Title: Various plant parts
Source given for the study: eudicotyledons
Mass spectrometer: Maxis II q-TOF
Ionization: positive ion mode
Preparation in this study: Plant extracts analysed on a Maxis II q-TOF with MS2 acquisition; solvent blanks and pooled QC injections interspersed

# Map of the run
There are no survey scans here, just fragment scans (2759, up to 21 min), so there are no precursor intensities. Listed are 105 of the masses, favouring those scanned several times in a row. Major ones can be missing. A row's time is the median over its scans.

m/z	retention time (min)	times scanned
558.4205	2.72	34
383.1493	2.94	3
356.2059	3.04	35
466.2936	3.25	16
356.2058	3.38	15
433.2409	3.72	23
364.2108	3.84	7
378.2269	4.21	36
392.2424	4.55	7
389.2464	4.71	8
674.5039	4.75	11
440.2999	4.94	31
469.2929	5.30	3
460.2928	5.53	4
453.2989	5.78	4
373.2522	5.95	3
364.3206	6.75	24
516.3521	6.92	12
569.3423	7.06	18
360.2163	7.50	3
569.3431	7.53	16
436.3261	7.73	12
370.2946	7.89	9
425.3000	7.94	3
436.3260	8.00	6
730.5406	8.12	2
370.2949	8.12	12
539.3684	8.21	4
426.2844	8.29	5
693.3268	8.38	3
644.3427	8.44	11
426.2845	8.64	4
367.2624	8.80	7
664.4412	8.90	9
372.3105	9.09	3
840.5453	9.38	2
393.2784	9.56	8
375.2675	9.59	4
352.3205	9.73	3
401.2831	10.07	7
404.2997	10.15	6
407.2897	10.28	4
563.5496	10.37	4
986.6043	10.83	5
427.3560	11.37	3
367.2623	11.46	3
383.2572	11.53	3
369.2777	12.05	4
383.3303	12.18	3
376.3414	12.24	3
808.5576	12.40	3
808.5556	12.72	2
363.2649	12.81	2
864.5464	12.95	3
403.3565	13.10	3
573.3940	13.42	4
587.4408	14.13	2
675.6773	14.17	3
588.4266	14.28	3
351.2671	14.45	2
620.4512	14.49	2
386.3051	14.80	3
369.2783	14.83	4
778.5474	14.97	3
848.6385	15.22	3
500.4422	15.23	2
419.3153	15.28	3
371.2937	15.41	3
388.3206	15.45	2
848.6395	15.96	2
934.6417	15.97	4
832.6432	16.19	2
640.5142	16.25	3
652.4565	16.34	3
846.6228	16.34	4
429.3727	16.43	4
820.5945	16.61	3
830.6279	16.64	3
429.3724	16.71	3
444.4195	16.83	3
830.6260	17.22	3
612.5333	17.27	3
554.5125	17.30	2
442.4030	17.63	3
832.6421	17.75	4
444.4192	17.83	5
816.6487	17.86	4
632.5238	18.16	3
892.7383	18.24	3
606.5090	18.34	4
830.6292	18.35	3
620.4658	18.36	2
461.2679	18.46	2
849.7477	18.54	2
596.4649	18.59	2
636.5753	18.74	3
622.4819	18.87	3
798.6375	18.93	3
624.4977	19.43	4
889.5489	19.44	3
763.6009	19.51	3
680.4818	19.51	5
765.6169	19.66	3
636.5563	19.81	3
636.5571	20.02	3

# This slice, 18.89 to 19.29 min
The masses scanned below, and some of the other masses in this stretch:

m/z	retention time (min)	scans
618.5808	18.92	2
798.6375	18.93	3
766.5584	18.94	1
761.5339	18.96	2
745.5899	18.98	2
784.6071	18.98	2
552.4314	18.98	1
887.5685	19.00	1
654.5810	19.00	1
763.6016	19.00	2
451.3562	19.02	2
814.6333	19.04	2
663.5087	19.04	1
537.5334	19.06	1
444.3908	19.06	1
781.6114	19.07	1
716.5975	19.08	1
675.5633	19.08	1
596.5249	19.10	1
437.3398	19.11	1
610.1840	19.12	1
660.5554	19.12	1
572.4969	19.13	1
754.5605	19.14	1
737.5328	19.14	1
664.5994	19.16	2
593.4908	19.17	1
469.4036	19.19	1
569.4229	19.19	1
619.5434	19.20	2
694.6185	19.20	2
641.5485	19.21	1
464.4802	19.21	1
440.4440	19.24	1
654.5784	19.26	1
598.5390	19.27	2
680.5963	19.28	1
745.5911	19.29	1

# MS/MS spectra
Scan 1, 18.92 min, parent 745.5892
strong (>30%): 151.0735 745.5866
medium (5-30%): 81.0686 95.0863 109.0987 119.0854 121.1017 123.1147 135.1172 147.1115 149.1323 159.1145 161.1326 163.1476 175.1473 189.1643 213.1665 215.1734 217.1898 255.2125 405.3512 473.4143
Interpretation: Low-mass fragments fit 163.1476 C12H19+, 119.0854 C9H11+.

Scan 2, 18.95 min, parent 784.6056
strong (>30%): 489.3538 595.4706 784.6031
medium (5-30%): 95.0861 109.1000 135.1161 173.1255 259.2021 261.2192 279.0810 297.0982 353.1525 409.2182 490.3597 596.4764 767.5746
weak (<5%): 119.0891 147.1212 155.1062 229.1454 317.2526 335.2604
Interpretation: Ion formula probably C48H82NO7+.
Peak assignments:
784.6031: C48H82NO7+ (precursor)
595.4706: C39H63O4+
489.3538: C30H49O5+
353.1525: C25H21O2+
261.2192: C18H29O+
109.1000: C8H13+
95.0861: C7H11+

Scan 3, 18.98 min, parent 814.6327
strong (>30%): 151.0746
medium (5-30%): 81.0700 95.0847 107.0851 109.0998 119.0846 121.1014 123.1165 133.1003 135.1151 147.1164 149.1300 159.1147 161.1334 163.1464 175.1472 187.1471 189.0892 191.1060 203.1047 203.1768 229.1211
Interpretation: Low-mass fragments fit 119.0846 C9H11+, 107.0851 C8H11+, 95.0847 C7H11+, 81.0700 C6H9+.

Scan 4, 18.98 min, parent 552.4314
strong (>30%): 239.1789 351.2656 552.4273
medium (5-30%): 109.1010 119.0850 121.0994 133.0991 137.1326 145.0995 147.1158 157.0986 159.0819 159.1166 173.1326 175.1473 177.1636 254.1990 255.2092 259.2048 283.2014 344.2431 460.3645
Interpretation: Low-mass fragments fit 159.1166 C12H15+, 137.1326 C10H17+, 119.0850 C9H11+, 109.1010 C8H13+.

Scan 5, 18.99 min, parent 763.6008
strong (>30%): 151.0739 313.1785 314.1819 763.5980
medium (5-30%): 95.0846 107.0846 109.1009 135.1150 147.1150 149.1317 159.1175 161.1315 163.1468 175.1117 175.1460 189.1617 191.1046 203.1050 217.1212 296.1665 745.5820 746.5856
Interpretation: Low-mass fragments fit 163.1468 C12H19+, 109.1009 C8H13+, 107.0846 C8H11+, 95.0846 C7H11+.

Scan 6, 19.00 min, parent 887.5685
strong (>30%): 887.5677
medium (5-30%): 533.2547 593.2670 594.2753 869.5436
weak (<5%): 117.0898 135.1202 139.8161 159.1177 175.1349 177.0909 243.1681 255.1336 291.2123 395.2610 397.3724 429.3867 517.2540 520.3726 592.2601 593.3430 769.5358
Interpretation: Ion formula probably C55H75N4O6+. A better scan would help confirm this.

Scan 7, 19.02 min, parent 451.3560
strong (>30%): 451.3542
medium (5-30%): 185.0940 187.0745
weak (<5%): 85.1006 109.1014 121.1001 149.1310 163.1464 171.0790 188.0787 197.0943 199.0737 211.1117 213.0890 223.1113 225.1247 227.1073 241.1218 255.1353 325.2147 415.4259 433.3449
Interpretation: [M+H]+ of C31H46O2; a weak lead is Phylloquinone, CC(=CCC1=C(C)C(=O)c2ccccc2C1=O)CCCC(C)CCCC(C)CCCC(C)C or something close to it. Confidence 0.59.
Candidates, with the chance of each:
0.23 Phylloquinone, CC(=CCC1=C(C)C(=O)c2ccccc2C1=O)CCCC(C)CCCC(C)CCCC(C)C as [M+H]+
0.12 Cc1c2c(c3ccccc3c1O)OC(C)(CCCC(C)CCCC(C)CCCC(C)C)C=C2 as [M+H]+
0.04 2-Hydroxy-vitamin K, CC(=CCC1C(=O)c2ccccc2C(=O)C1(C)O)CCCC(C)CCCC(C)CCCC(C)C as [M+H-H2O]+
0.03 3-hydroxy-2-methyl-3-phytyl-2,3-dihydro-1,4-naphthoquinone, CC(=CCC1(O)C(=O)c2ccccc2C(=O)C1C)CCCC(C)CCCC(C)CCCC(C)C as [M+H-H2O]+
0.58 none of these
Peak assignments:
451.3542: C31H47O2+ (precursor)
433.3449: C31H45O+ (H2O lost)
325.2147: C22H29O2+
241.1218: C16H17O2+
223.1113: C16H15O+
211.1117: C15H15O+
199.0737: C13H11O2+
187.0745: C12H11O2+
171.0790: C12H11O+
109.1014: C8H13+
85.1006: C6H13+

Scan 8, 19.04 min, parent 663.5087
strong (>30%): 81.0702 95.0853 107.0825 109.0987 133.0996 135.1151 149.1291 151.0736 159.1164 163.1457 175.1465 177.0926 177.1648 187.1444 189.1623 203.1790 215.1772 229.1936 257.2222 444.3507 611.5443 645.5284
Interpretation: The ion is C42H67N2O4+. This ion alone may not settle the call.

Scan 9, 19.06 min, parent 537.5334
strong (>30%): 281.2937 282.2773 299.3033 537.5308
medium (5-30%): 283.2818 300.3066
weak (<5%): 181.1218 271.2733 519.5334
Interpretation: [M+H]+ of C34H68N2O2; a weak lead is N-[2-(hexadecanoylamino)ethyl]hexadecanamide, CCCCCCCCCCCCCCCC(=O)NCCNC(=O)CCCCCCCCCCCCCCC or something close to it. Confidence 0.67.
Peak assignments:
537.5308: C34H69N2O2+ (precursor)
299.3033: C18H39N2O+
282.2773: C18H36NO+
281.2937: C18H37N2+

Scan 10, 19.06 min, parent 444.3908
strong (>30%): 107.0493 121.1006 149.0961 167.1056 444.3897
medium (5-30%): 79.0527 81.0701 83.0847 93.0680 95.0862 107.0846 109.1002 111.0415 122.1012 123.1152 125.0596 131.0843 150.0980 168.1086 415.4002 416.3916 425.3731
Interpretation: Low-mass fragments fit 149.0961 C10H13O+, 131.0843 C10H11+, 125.0596 C7H9O2+, 109.1002 C8H13+, 107.0846 C8H11+, 107.0493 C7H7O+, 83.0847 C6H11+, 81.0701 C6H9+.

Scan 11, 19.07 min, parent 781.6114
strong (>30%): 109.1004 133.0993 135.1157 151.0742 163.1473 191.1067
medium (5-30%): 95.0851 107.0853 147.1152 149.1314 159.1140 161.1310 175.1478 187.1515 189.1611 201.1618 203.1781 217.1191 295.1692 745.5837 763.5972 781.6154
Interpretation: Ion formula probably C53H81O4+. Confidence 0.51.
Peak assignments:
781.6154: C53H81O4+ (precursor)
763.5972: C53H79O3+ (H2O lost)
295.1692: C20H23O2+
203.1781: C15H23+
191.1067: C12H15O2+
163.1473: C12H19+
151.0742: C9H11O2+
109.1004: C8H13+
107.0853: C8H11+
95.0851: C7H11+

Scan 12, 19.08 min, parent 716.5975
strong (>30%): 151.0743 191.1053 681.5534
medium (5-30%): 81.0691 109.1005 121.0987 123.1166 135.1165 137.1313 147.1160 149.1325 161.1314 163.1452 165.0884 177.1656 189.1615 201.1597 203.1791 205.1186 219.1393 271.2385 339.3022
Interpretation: Ion formula probably C39H83NNaO8+. This ion alone may not settle the call. Confidence 0.57.
Peak assignments:
203.1791: C15H23+
191.1053: C12H15O2+
151.0743: C9H11O2+
137.1313: C10H17+
109.1005: C8H13+
81.0691: C6H9+

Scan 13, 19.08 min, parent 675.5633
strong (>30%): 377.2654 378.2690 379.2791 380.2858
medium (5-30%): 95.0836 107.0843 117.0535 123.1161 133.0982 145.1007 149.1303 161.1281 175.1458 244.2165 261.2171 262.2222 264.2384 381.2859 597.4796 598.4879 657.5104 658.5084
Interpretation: Low-mass fragments fit 145.1007 C11H13+, 117.0535 C5H9O3+.

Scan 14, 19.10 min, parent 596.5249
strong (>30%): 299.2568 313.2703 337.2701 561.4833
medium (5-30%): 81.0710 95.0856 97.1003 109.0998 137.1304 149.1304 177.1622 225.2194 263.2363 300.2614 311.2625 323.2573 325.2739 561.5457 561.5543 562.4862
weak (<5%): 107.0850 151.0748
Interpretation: diacylglycerol; DG 33:2; C36H66O5; [M+NH4]+. Only the total of carbons and double bonds is known.
Peak assignments:
561.4833: C36H65O4+ (H2O + NH3 lost)
325.2739: C20H37O3+
323.2573: C20H35O3+
299.2568: C18H35O3+
263.2363: C18H31O+
225.2194: C15H29O+
177.1622: C13H21+
151.0748: C9H11O2+
107.0850: C8H11+
97.1003: C7H13+
95.0856: C7H11+

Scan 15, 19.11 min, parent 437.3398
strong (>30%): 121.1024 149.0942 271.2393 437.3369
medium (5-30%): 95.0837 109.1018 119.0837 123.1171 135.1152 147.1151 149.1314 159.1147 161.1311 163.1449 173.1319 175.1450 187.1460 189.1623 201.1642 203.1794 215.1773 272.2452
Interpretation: Ion formula probably C30H45O2+. This ion alone may not settle the call. Some main peaks are unassigned, so the spectrum may be mixed.

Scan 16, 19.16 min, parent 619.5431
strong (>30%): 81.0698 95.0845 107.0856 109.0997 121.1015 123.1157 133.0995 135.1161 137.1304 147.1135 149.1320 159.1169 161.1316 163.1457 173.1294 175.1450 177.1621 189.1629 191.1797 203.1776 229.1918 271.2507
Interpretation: Low-mass fragments fit 159.1169 C12H15+, 107.0856 C8H11+, 95.0845 C7H11+, 81.0698 C6H9+.

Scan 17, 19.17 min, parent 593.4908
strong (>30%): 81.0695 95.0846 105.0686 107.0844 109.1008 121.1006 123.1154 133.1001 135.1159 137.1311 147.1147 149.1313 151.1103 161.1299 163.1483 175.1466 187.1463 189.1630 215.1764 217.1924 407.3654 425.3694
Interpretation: C40H65O3+; most likely C40H64O3 as [M+H]+. No structure assigned. Confidence 0.74.
Candidates for C40H64O3 [M+H]+, with the chance of each:
0.22 C=C(C)C1CCC2(COC(=O)C3C(C=C(C)C)C3(C)C)CCC3(C)C(CCC4C5(C)CCC(O)C(C)(C)C5CCC43C)C12
0.78 none of these
Peak assignments:
407.3654: C30H47+
189.1630: C14H21+
163.1483: C12H19+
151.1103: C10H15O+
137.1311: C10H17+
109.1008: C8H13+
107.0844: C8H11+
105.0686: C8H9+
95.0846: C7H11+
81.0695: C6H9+

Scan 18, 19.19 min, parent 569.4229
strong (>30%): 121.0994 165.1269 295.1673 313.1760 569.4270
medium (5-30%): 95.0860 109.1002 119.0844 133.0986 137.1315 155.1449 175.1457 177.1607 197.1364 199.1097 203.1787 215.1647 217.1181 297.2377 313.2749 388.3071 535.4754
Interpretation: Low-mass fragments fit 165.1269 C11H17O+, 137.1315 C10H17+, 119.0844 C9H11+, 109.1002 C8H13+.

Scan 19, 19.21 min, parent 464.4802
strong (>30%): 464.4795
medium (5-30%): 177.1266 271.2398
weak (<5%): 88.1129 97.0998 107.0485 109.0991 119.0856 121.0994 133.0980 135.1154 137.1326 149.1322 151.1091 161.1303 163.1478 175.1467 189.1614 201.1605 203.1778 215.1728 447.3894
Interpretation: Ion formula probably C31H62NO+. This ion alone may not settle the call.

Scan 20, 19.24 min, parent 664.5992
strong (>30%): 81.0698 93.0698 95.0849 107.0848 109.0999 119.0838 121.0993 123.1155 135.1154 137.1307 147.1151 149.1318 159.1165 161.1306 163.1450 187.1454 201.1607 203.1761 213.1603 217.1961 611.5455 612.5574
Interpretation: Low-mass fragments fit 159.1165 C12H15+, 107.0848 C8H11+, 95.0849 C7H11+, 93.0698 C7H9+, 81.0698 C6H9+.

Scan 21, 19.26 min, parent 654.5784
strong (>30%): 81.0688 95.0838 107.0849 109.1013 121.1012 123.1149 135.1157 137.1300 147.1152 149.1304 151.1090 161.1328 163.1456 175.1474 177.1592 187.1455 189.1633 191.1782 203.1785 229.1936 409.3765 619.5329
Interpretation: Low-mass fragments fit 109.1013 C8H13+, 107.0849 C8H11+.

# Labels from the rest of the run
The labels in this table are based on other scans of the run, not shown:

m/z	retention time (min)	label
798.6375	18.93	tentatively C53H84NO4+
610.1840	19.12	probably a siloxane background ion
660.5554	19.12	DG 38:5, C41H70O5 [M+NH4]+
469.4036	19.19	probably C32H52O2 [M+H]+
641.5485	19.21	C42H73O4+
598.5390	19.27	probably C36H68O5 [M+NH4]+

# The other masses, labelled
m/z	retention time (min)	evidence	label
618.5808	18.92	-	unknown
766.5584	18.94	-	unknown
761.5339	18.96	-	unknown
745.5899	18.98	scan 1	unknown
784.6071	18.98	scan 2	tentatively C48H82NO7+
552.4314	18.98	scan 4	unknown
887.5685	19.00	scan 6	tentatively C55H75N4O6+
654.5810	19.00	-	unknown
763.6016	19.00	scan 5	unknown
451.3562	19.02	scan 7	tentatively Phylloquinone or an isomer, C31H46O2 [M+H]+
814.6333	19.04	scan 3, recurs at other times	unknown (perhaps background, or a peak's tail)
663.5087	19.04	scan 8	probably C42H67N2O4+
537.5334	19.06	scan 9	tentatively N-[2-(hexadecanoylamino)ethyl]hexadecanamide or an isomer, C34H68N2O2 [M+H]+, usually a lab contaminant
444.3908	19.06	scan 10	unknown
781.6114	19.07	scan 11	tentatively C53H81O4+
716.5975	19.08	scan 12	tentatively C39H83NNaO8+
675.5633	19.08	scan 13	unknown
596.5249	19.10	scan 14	DG 33:2, C36H66O5 [M+NH4]+
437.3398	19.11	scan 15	tentatively C30H45O2+ (the spectrum may be mixed)
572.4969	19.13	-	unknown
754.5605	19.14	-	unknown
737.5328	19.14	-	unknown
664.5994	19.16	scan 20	unknown
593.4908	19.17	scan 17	probably C40H64O3 [M+H]+
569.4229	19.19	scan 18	unknown
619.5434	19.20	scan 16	unknown
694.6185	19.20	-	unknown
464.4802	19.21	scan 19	tentatively C31H62NO+
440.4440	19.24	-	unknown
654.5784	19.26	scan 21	unknown
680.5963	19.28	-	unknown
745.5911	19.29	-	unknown